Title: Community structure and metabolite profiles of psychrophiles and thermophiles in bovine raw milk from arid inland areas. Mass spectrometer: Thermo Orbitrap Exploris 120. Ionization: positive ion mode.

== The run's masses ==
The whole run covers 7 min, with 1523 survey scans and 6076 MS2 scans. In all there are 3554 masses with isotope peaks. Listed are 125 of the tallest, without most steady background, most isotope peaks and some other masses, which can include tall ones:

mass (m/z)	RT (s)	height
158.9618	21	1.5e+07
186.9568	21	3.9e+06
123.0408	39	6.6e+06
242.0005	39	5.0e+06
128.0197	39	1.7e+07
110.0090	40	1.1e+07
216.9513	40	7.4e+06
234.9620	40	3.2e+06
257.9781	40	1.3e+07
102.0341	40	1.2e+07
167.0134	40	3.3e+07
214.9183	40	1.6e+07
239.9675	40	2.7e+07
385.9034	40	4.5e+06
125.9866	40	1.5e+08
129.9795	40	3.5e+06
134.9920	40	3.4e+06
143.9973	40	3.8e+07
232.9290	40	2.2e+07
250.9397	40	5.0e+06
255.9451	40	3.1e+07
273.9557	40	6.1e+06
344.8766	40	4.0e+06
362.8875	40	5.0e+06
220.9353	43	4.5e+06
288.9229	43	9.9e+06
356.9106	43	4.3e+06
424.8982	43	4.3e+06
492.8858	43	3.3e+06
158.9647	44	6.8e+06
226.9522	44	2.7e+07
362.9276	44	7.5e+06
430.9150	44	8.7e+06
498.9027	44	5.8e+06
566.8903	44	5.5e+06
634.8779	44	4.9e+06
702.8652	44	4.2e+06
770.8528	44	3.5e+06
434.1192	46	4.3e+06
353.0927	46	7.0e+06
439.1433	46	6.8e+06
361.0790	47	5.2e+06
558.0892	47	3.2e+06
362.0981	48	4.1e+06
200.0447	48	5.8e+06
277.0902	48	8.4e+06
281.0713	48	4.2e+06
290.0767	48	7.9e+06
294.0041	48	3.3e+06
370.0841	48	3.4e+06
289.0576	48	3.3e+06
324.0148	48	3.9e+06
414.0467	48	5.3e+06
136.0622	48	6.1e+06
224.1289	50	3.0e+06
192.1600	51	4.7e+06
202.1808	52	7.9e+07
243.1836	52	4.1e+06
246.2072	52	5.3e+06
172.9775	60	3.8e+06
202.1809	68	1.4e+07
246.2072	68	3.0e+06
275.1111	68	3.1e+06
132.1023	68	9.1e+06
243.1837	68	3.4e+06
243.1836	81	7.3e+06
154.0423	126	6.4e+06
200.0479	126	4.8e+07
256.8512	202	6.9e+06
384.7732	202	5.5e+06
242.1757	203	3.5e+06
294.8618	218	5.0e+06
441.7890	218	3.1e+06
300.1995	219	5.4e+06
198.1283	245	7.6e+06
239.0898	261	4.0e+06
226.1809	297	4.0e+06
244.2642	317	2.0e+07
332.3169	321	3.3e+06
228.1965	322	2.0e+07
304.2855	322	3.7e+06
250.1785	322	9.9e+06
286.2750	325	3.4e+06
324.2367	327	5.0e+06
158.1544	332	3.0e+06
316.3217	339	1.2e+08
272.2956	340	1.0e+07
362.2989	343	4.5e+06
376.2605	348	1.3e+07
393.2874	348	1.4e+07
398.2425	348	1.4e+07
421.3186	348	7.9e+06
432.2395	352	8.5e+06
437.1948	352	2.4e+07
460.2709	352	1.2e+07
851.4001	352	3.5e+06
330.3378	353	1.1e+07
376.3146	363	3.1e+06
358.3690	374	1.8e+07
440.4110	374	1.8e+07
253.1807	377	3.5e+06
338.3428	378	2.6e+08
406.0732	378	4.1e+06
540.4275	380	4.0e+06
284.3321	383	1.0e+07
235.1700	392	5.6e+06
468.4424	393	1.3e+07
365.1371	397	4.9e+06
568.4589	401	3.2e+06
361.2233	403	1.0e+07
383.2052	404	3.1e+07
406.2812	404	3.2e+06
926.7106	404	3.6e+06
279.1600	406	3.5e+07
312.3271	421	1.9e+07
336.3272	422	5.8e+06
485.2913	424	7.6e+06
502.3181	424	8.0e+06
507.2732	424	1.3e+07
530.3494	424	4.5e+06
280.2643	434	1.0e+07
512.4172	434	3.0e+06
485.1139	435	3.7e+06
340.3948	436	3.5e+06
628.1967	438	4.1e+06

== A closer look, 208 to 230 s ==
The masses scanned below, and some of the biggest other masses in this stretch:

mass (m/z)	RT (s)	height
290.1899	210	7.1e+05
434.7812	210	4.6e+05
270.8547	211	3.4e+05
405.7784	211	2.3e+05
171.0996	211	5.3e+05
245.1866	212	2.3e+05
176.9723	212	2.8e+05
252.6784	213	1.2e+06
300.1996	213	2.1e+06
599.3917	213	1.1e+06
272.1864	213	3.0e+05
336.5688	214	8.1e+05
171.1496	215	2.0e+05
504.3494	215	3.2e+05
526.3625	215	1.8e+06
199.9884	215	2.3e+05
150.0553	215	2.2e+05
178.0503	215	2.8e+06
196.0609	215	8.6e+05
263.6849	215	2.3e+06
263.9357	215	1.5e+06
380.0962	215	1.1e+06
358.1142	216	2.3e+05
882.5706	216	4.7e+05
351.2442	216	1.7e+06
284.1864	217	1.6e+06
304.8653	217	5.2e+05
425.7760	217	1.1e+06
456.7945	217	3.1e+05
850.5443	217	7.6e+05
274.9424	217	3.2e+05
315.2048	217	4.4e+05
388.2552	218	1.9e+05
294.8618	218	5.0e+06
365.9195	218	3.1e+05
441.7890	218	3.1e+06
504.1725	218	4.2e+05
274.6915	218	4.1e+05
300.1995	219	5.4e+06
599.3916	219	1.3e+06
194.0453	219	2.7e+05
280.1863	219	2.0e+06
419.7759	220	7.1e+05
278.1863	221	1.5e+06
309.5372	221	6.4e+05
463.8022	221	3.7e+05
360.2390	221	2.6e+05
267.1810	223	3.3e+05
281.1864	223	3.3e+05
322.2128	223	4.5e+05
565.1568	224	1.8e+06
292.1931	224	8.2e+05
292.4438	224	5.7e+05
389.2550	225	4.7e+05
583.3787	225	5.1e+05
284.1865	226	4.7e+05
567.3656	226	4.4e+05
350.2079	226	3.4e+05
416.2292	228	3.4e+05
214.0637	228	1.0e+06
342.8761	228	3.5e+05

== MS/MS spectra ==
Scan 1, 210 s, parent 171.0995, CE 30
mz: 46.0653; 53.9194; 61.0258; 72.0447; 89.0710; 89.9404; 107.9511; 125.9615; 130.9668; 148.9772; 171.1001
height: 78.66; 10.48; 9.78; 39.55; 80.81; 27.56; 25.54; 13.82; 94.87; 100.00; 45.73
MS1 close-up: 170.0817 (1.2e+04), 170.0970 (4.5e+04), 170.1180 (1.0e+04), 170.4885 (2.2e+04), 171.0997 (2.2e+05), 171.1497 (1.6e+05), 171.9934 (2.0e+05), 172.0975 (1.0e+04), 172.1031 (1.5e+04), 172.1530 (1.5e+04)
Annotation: Fragments with one fitting formula: 46.0653 C2H8N+. No confident formula. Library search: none.

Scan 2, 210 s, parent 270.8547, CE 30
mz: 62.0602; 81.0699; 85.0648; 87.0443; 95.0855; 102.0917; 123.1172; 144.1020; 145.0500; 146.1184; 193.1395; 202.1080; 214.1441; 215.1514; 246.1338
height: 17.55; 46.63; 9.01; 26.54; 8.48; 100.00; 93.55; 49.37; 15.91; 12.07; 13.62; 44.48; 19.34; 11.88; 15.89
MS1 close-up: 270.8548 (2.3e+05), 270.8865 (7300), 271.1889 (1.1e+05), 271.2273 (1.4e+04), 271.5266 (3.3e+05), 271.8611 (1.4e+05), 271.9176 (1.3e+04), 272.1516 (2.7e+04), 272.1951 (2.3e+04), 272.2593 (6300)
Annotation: Fragments with one fitting formula: 62.0602 C2H8NO+. No confident formula. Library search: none. The spectrum may be mixed.

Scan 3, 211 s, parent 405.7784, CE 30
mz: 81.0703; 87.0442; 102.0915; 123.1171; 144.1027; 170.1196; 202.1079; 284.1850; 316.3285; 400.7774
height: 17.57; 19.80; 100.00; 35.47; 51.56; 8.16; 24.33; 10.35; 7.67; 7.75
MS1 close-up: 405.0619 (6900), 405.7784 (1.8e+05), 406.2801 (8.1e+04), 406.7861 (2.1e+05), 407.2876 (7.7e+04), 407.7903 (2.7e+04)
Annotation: Fragments with one fitting formula: 144.1027 C7H14NO2+, 123.1171 C9H15+, 102.0915 C5H12NO+, 87.0442 C4H7O2+, 81.0703 C6H9+. No confident formula. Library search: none.

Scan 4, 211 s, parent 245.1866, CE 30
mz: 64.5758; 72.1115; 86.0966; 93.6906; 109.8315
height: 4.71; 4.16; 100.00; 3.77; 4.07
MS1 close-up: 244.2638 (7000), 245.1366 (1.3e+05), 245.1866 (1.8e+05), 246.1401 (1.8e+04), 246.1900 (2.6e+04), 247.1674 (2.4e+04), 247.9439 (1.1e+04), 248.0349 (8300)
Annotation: C12H25N2O3+; most likely C12H24N2O3 as [M+H]+. No structure assigned. A better scan would help confirm this. (p = 0.77).
Structure candidates for C12H24N2O3 [M+H]+, most likely first: H-Leu-Ile-OH, CCC(C)C(NC(=O)C(N)CC(C)C)C(=O)O (0.11) | Leucylleucine, CC(C)CC(N)C(=O)NC(CC(C)C)C(=O)O (0.08) | other (0.81)
Peak assignments: 86.0966 C5H12N+

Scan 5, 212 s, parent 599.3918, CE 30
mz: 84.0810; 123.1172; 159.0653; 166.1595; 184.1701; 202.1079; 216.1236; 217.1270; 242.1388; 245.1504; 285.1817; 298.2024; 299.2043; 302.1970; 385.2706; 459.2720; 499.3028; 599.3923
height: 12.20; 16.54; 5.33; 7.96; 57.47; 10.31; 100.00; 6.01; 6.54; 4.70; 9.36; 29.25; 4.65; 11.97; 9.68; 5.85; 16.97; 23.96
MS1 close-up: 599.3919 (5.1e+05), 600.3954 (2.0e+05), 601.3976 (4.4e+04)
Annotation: Ranked ion formulas (unconfirmed): C31H55N2O9+ 0.63. Under C31H55N2O9+: peaks explained: 499.3028 C25H43N2O8+, 459.2720 C22H39N2O8+, 385.2706 C20H37N2O5+, 302.1970 C15H28NO5+, 298.2024 C16H28NO4+, 285.1817 C14H25N2O4+, 245.1504 C11H21N2O4+, 242.1388 C12H20NO4+, 216.1236 C10H18NO4+, 202.1079 C9H16NO4+, 184.1701 C11H22NO+, 166.1595 C11H20N+, 159.0653 C7H11O4+, 123.1172 C9H15+, 84.0810 C5H10N+. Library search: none.

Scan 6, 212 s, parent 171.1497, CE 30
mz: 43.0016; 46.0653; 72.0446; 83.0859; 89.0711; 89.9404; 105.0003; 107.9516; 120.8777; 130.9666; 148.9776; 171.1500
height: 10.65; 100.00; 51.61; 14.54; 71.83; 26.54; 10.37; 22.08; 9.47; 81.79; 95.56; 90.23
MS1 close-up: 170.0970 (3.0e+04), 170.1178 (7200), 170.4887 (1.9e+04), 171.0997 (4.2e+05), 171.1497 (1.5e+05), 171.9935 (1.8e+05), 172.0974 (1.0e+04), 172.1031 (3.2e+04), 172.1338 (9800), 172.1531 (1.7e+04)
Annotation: Tentatively 3-Cyclohexyl-1,1-dimethylurea, CN(C)C(=O)NC1CCCCC1 (C9H18N2O, [M+H]+). The spectrum may be mixed.

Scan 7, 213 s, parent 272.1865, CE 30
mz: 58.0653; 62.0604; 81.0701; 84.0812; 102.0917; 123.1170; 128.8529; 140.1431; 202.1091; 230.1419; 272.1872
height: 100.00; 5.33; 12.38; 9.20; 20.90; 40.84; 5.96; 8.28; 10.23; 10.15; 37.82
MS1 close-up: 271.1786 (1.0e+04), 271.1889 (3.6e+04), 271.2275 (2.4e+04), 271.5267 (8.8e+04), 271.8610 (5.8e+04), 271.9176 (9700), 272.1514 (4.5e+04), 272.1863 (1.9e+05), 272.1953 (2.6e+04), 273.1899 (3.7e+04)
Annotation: C14H26NO4+; most likely C14H25NO4 as [M+H]+. No structure assigned. (p = 0.95).
Structure candidates for C14H25NO4 [M+H]+, most likely first: COC(=O)CCC(=O)OC1CC(C)(C)NC(C)(C)C1 (0.25) | CC1(C)CC(OC(=O)CCCC(=O)O)CC(C)(C)N1 (0.23) | CC(CC(=O)OC1CC(C)(C)NC(C)(C)C1)C(=O)O (0.04) | other (0.48)
Peak assignments: 272.1872 C14H26NO4+ precursor | 140.1431 C9H18N+ | 123.1170 C9H15+ | 102.0917 C5H12NO+ | 84.0812 C5H10N+ | 81.0701 C6H9+ | 62.0604 C2H8NO+ | 58.0653 C3H8N+

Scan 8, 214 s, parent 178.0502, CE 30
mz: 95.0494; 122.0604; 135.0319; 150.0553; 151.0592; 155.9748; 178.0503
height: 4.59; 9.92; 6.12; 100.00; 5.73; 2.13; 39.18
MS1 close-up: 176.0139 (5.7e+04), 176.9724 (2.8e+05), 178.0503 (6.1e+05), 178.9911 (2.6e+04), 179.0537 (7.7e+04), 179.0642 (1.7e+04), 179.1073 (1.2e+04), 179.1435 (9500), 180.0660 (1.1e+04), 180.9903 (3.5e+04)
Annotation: Composition C9H8NO3+; not identified further. (p = 1.00).
Peak assignments: 178.0503 C9H8NO3+ precursor | 150.0553 C8H8NO2+ loss of CO | 122.0604 C7H8NO+ loss of C2O2 | 95.0494 C6H7O+ loss of C3HNO2

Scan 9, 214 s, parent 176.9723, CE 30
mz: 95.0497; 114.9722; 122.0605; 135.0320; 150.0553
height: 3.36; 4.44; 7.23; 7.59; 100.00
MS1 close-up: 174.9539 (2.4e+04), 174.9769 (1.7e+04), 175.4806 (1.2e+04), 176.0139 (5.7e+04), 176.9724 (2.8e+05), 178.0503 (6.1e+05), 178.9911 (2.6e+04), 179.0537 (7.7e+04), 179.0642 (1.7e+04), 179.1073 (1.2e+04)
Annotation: Reads as inorganic or metal-containing ion. A better scan would help confirm this. (p = 0.78)

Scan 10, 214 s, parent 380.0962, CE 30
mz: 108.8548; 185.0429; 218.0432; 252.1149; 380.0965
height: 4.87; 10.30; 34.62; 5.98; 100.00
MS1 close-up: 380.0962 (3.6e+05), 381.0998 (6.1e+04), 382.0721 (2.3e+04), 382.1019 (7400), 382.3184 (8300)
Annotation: C15H19NNaO9+; most likely C15H19NO9 as [M+Na]+. No structure assigned. (p = 0.89).
Structure candidates for C15H19NO9 [M+Na]+, most likely first: cyclo-dopa 5-O-glucoside, O=C(O)C1Cc2cc(OC3OC(CO)C(O)C(O)C3O)c(O)cc2N1 (0.40) | COc1ccc(C=C[N+](=O)[O-])cc1OC1OC(CO)C(O)C(O)C1O (0.06) | COc1cc(C=C[N+](=O)[O-])ccc1OC1OC(CO)C(O)C(O)C1O (0.04) | other (0.50)
Peak assignments: 380.0965 C15H19NNaO9+ precursor | 218.0432 C9H9NNaO4+ | 185.0429 C6H10NaO5+

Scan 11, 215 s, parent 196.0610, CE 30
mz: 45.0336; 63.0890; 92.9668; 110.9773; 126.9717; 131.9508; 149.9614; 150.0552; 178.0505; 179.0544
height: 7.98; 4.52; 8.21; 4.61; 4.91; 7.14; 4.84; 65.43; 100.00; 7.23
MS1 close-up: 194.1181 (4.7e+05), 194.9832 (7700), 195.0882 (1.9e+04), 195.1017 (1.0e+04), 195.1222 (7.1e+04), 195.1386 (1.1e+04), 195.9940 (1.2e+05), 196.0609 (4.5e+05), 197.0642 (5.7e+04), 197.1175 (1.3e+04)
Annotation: Tentatively 2-Hydroxy-7-methoxy-2H-1,4-benzoxazin-3(4H)-one, COc1ccc2c(c1)OC(O)C(=O)N2 (C9H9NO4, [M+H]+). (p = 0.54).
Structure candidates for C9H9NO4 [M+H]+, most likely first: 2-Hydroxy-7-methoxy-2H-1,4-benzoxazin-3(4H)-one, COc1ccc2c(c1)OC(O)C(=O)N2 (0.54) | other (0.46)
Peak assignments: 178.0505 C9H8NO3+ loss of H2O | 150.0552 C8H8NO2+ loss of CH2O2 | 45.0336 C2H5O+

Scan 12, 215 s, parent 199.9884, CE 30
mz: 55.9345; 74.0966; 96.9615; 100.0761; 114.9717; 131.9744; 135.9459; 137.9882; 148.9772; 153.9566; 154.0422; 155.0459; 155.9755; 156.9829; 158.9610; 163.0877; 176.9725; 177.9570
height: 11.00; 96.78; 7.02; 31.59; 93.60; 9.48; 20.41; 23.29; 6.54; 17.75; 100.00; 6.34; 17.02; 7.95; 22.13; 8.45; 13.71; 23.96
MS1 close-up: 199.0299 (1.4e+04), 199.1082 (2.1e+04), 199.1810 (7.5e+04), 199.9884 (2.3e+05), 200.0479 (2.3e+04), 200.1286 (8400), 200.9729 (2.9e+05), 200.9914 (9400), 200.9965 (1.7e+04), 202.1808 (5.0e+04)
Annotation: Probably not a sample metabolite as such: iron adduct ion, FeC5H8N2O3+. (p = 0.95)

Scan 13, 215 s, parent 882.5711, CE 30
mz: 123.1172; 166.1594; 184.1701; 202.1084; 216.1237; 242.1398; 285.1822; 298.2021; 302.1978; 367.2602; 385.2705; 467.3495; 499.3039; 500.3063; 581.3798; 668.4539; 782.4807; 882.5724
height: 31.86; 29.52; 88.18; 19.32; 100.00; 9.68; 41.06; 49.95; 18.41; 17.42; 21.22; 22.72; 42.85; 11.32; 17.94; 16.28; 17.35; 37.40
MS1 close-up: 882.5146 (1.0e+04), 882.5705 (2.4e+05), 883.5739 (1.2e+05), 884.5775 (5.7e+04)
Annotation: Fragments with one fitting formula: 166.1594 C11H20N+, 123.1172 C9H15+. No confident formula. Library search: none.

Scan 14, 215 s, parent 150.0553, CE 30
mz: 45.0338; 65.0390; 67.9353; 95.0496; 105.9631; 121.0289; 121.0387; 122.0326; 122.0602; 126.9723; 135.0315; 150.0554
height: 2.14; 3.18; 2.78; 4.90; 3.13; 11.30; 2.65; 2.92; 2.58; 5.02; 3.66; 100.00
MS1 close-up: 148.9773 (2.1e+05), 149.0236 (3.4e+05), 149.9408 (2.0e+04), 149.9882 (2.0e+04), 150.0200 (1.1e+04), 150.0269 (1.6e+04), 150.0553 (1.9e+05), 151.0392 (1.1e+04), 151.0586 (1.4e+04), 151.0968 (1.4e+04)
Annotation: Elutes with scan 11, whose fragments include this mass, so it may be a piece broken off in the ion source. From this scan alone: Composition C8H8NO2+; not identified further. May be an in-source fragment. (p = 0.93).
Peak assignments: 150.0554 C8H8NO2+ precursor | 135.0315 C7H5NO2+• | 122.0602 C7H8NO+ loss of CO | 121.0289 C7H5O2+ loss of CH3N | 95.0496 C6H7O+ loss of C2HNO | 65.0390 C5H5+ loss of C3H3NO2 | 45.0338 C2H5O+

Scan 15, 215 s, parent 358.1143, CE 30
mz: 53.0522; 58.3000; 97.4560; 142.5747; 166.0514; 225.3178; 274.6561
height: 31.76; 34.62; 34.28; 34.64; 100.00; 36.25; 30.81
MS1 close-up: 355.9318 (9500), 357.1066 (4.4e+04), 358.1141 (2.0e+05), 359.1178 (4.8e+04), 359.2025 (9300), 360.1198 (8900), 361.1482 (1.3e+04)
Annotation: Appears at about the same time as scan 10, and together they fit one molecule, C15H19NO9, as [M+Na]+ there and [M+H]+ here. The ion is then C15H20NO9+.

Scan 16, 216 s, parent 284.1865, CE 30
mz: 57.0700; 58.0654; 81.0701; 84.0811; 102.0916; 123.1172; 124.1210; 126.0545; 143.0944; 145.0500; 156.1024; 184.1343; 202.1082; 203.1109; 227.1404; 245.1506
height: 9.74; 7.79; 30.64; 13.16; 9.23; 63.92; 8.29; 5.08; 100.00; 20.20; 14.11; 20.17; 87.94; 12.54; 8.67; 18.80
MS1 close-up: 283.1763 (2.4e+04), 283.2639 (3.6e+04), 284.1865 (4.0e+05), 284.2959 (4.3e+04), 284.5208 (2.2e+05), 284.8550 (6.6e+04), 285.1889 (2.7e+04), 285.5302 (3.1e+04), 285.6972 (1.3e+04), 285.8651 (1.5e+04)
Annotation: Reads as multiply charged ion. Another ion of the same compound would help confirm this. (p = 0.90)

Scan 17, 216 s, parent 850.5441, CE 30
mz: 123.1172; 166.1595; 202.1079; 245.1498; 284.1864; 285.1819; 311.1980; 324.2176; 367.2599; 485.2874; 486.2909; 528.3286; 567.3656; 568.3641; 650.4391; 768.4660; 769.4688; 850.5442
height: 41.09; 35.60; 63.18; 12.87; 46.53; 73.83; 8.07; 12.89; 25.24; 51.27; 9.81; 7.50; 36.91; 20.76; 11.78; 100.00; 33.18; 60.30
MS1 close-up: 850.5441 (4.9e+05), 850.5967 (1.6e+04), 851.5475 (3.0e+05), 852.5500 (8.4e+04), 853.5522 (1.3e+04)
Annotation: Fragments with one fitting formula: 166.1595 C11H20N+, 123.1172 C9H15+. No confident formula. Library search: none.

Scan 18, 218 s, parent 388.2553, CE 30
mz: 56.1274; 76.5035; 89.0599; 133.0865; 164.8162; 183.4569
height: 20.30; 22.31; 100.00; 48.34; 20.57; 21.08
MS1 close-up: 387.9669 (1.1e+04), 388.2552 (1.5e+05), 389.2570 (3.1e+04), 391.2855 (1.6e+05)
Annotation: Likely Octaethylene glycol, OCCOCCOCCOCCOCCOCCOCCOCCO (C16H34O9, [M+NH4]+). (p = 0.83).
Structure candidates for C16H34O9 [M+NH4]+, most likely first: Octaethylene glycol, OCCOCCOCCOCCOCCOCCOCCOCCO (0.83) | other (0.17)
Peak assignments: 133.0865 C6H13O3+ | 89.0599 C4H9O2+

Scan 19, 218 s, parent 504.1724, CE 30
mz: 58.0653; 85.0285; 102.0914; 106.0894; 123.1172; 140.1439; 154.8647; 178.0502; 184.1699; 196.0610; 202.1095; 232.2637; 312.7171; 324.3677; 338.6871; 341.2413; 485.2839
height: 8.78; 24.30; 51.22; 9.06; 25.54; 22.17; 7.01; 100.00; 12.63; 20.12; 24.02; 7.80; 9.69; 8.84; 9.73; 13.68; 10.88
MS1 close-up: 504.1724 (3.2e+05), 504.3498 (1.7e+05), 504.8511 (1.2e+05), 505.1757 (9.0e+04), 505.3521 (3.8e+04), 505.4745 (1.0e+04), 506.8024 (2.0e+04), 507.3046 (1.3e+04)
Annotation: C21H30NO13+; most likely C21H29NO13 as [M+H]+. No structure assigned. (p = 0.95).
Peak assignments: 196.0610 C9H10NO4+ | 184.1699 C11H22NO+ | 178.0502 C9H8NO3+ | 140.1439 C9H18N+ | 123.1172 C9H15+ | 102.0914 C5H12NO+ | 85.0285 C4H5O2+ | 58.0653 C3H8N+

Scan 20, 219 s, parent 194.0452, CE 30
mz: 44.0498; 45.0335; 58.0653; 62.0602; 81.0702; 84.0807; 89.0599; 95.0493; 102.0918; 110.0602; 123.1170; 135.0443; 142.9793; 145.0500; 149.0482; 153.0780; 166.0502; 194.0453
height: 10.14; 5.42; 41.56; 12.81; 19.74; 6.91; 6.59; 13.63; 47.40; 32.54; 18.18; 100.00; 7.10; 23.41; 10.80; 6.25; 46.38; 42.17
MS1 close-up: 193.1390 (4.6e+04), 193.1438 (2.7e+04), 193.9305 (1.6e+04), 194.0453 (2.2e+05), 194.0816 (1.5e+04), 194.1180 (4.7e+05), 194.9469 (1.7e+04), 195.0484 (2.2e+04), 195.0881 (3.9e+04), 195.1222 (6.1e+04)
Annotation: Best ion formula, uncertain: C9H8NO4+. (p = 0.79) The spectrum may be mixed.
Peak assignments: 194.0453 C9H8NO4+ precursor | 166.0502 C8H8NO3+ loss of CO | 149.0482 C8H7NO2+• | 135.0443 C8H7O2+ loss of CHNO2 | 110.0602 C6H8NO+ loss of C3O3 | 95.0493 C6H7O+ loss of C3HNO3

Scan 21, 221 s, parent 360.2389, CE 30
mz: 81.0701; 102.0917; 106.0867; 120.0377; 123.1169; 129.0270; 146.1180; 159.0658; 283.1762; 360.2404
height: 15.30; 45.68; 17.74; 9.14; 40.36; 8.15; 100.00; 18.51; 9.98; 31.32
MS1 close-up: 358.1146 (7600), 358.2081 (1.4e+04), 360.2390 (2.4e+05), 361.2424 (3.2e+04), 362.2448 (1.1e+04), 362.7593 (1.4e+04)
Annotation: C18H34NO6+; most likely C18H33NO6 as [M+H]+. No structure assigned. (p = 0.97).
Structure candidates for C18H33NO6 [M+H]+, most likely first: COC(=O)CCC(=O)OC1CC(C)(C)N(OCC(C)(C)O)C(C)(C)C1 (0.04) | CC(C)(O)CON1C(C)(C)CC(OC(=O)CCCC(=O)O)CC1(C)C (0.03) | CC1(C)CC(O)CC(C)(C)N1CCOCCOC(=O)CCCC(=O)O (in silico) (0.03) | other (0.90)
Peak assignments: 360.2404 C18H34NO6+ precursor | 159.0658 C7H11O4+ | 146.1180 C7H16NO2+ | 123.1169 C9H15+ | 106.0867 C4H12NO2+ | 102.0917 C5H12NO+ | 81.0701 C6H9+

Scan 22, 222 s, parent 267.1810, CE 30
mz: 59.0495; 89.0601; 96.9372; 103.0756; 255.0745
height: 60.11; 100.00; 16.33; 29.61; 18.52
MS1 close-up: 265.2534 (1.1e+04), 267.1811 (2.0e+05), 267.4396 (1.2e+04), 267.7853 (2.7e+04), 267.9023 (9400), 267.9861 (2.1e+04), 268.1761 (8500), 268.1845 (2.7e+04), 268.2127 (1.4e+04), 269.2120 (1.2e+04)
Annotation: Composition C12H27O6+; not identified further. (p = 0.98).
Structure candidates for C12H26O6 [M+H]+, most likely first: 2,5,8,11,14,17-Hexaoxaoctadecane, COCCOCCOCCOCCOCCOC (0.12) | 1,2,3,4,5,6-hexamethoxyhexane, COCC(OC)C(OC)C(OC)C(COC)OC (0.06) | other (0.82)
Peak assignments: 103.0756 C5H11O2+ | 89.0601 C4H9O2+ | 59.0495 C3H7O+

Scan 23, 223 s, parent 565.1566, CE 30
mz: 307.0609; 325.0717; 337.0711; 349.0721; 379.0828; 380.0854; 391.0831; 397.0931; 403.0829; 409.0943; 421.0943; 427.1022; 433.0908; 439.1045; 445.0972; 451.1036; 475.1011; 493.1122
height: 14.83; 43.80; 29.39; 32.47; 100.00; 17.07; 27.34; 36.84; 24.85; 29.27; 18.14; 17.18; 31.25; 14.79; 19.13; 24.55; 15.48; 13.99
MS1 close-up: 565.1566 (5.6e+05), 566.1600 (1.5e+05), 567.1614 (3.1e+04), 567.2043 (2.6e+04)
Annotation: Composition C26H29O14+; not identified further.

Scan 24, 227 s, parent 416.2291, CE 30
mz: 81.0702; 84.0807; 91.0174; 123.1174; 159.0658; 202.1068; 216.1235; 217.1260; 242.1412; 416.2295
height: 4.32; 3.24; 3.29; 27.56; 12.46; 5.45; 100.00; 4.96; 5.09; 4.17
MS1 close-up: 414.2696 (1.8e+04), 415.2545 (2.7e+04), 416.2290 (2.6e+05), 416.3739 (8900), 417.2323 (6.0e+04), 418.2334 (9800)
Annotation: Best ion formula, uncertain: C20H34NO8+. (p = 0.81).
Peak assignments: 416.2295 C20H34NO8+ precursor | 216.1235 C10H18NO4+ | 159.0658 C7H11O4+ | 123.1174 C9H15+ | 81.0702 C6H9+

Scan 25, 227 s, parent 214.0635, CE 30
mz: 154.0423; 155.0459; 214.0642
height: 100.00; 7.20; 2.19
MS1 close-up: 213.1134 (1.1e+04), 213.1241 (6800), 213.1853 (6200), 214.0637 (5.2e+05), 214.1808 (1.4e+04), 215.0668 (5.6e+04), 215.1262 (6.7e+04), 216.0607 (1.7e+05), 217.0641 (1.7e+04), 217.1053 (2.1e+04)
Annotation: C10H13ClNO2+; most likely C10H12ClNO2 as [M+H]+. No structure assigned. (p = 1.00).
Peak assignments: 214.0642 C10H13ClNO2+ precursor | 154.0423 C8H9ClN+ loss of C2H4O2

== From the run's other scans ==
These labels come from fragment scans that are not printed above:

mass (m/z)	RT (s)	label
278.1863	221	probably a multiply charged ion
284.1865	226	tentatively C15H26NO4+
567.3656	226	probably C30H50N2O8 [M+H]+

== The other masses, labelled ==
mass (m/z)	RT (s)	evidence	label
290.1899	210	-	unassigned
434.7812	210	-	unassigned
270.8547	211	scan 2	unassigned
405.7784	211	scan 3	unassigned
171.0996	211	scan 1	unassigned
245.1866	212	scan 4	probably C12H24N2O3 [M+H]+
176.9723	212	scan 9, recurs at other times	probably an inorganic or metal-containing ion (perhaps background, or a peak's tail)
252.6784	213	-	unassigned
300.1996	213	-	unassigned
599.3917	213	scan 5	unassigned
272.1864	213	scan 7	probably C14H25NO4 [M+H]+
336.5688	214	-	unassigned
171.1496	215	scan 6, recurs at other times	tentatively 3-Cyclohexyl-1,1-dimethylurea, C9H18N2O [M+H]+ (the spectrum may be mixed) (perhaps background, or a peak's tail)
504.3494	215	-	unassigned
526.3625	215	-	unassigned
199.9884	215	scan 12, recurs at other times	probably an iron adduct ion (perhaps background, or a peak's tail)
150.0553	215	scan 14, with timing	C8H8NO2+, probably an in-source fragment of the molecule that gives 196.0609 (C9H9NO4)
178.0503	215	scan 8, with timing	probably [M+H-H2O]+ of the molecule that gives 196.0609 (C9H9NO4)
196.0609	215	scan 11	tentatively 2-Hydroxy-7-methoxy-2H-1,4-benzoxazin-3(4H)-one, C9H9NO4 [M+H]+
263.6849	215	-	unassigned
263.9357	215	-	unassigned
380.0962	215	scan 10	probably C15H19NO9 [M+Na]+
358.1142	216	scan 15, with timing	probably [M+H]+ of the molecule that gives 380.0962 (C15H19NO9)
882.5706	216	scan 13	unassigned
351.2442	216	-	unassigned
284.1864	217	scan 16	probably a multiply charged ion
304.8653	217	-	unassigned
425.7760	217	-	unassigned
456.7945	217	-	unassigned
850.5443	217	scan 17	unassigned
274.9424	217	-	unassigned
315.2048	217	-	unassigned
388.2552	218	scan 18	likely Octaethylene glycol, C16H34O9 [M+NH4]+, usually a lab contaminant
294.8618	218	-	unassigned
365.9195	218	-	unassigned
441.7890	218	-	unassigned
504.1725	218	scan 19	probably C21H29NO13 [M+H]+
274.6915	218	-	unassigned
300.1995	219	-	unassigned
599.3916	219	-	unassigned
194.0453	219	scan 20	tentatively C9H8NO4+ (the spectrum may be mixed)
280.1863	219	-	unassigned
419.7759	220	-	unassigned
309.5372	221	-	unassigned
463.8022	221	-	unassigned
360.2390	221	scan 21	probably C18H33NO6 [M+H]+
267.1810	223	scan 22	C12H27O6+
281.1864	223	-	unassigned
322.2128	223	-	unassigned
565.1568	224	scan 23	probably C26H29O14+
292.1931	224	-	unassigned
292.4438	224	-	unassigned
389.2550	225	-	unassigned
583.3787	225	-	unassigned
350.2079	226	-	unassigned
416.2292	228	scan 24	tentatively C20H34NO8+
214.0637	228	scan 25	probably C10H12ClNO2 [M+H]+
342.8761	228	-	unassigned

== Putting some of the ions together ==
- At 215 s, 3 masses probably come from one molecule, tentatively 2-Hydroxy-7-methoxy-2H-1,4-benzoxazin-3(4H)-one (C9H9NO4): 196.0609 [M+H]+, 178.0503 [M+H-H2O]+ and 150.0553 fragment.
- At 215 s, 2 masses probably come from one molecule, C15H19NO9: 380.0962 [M+Na]+ and 358.1142 [M+H]+.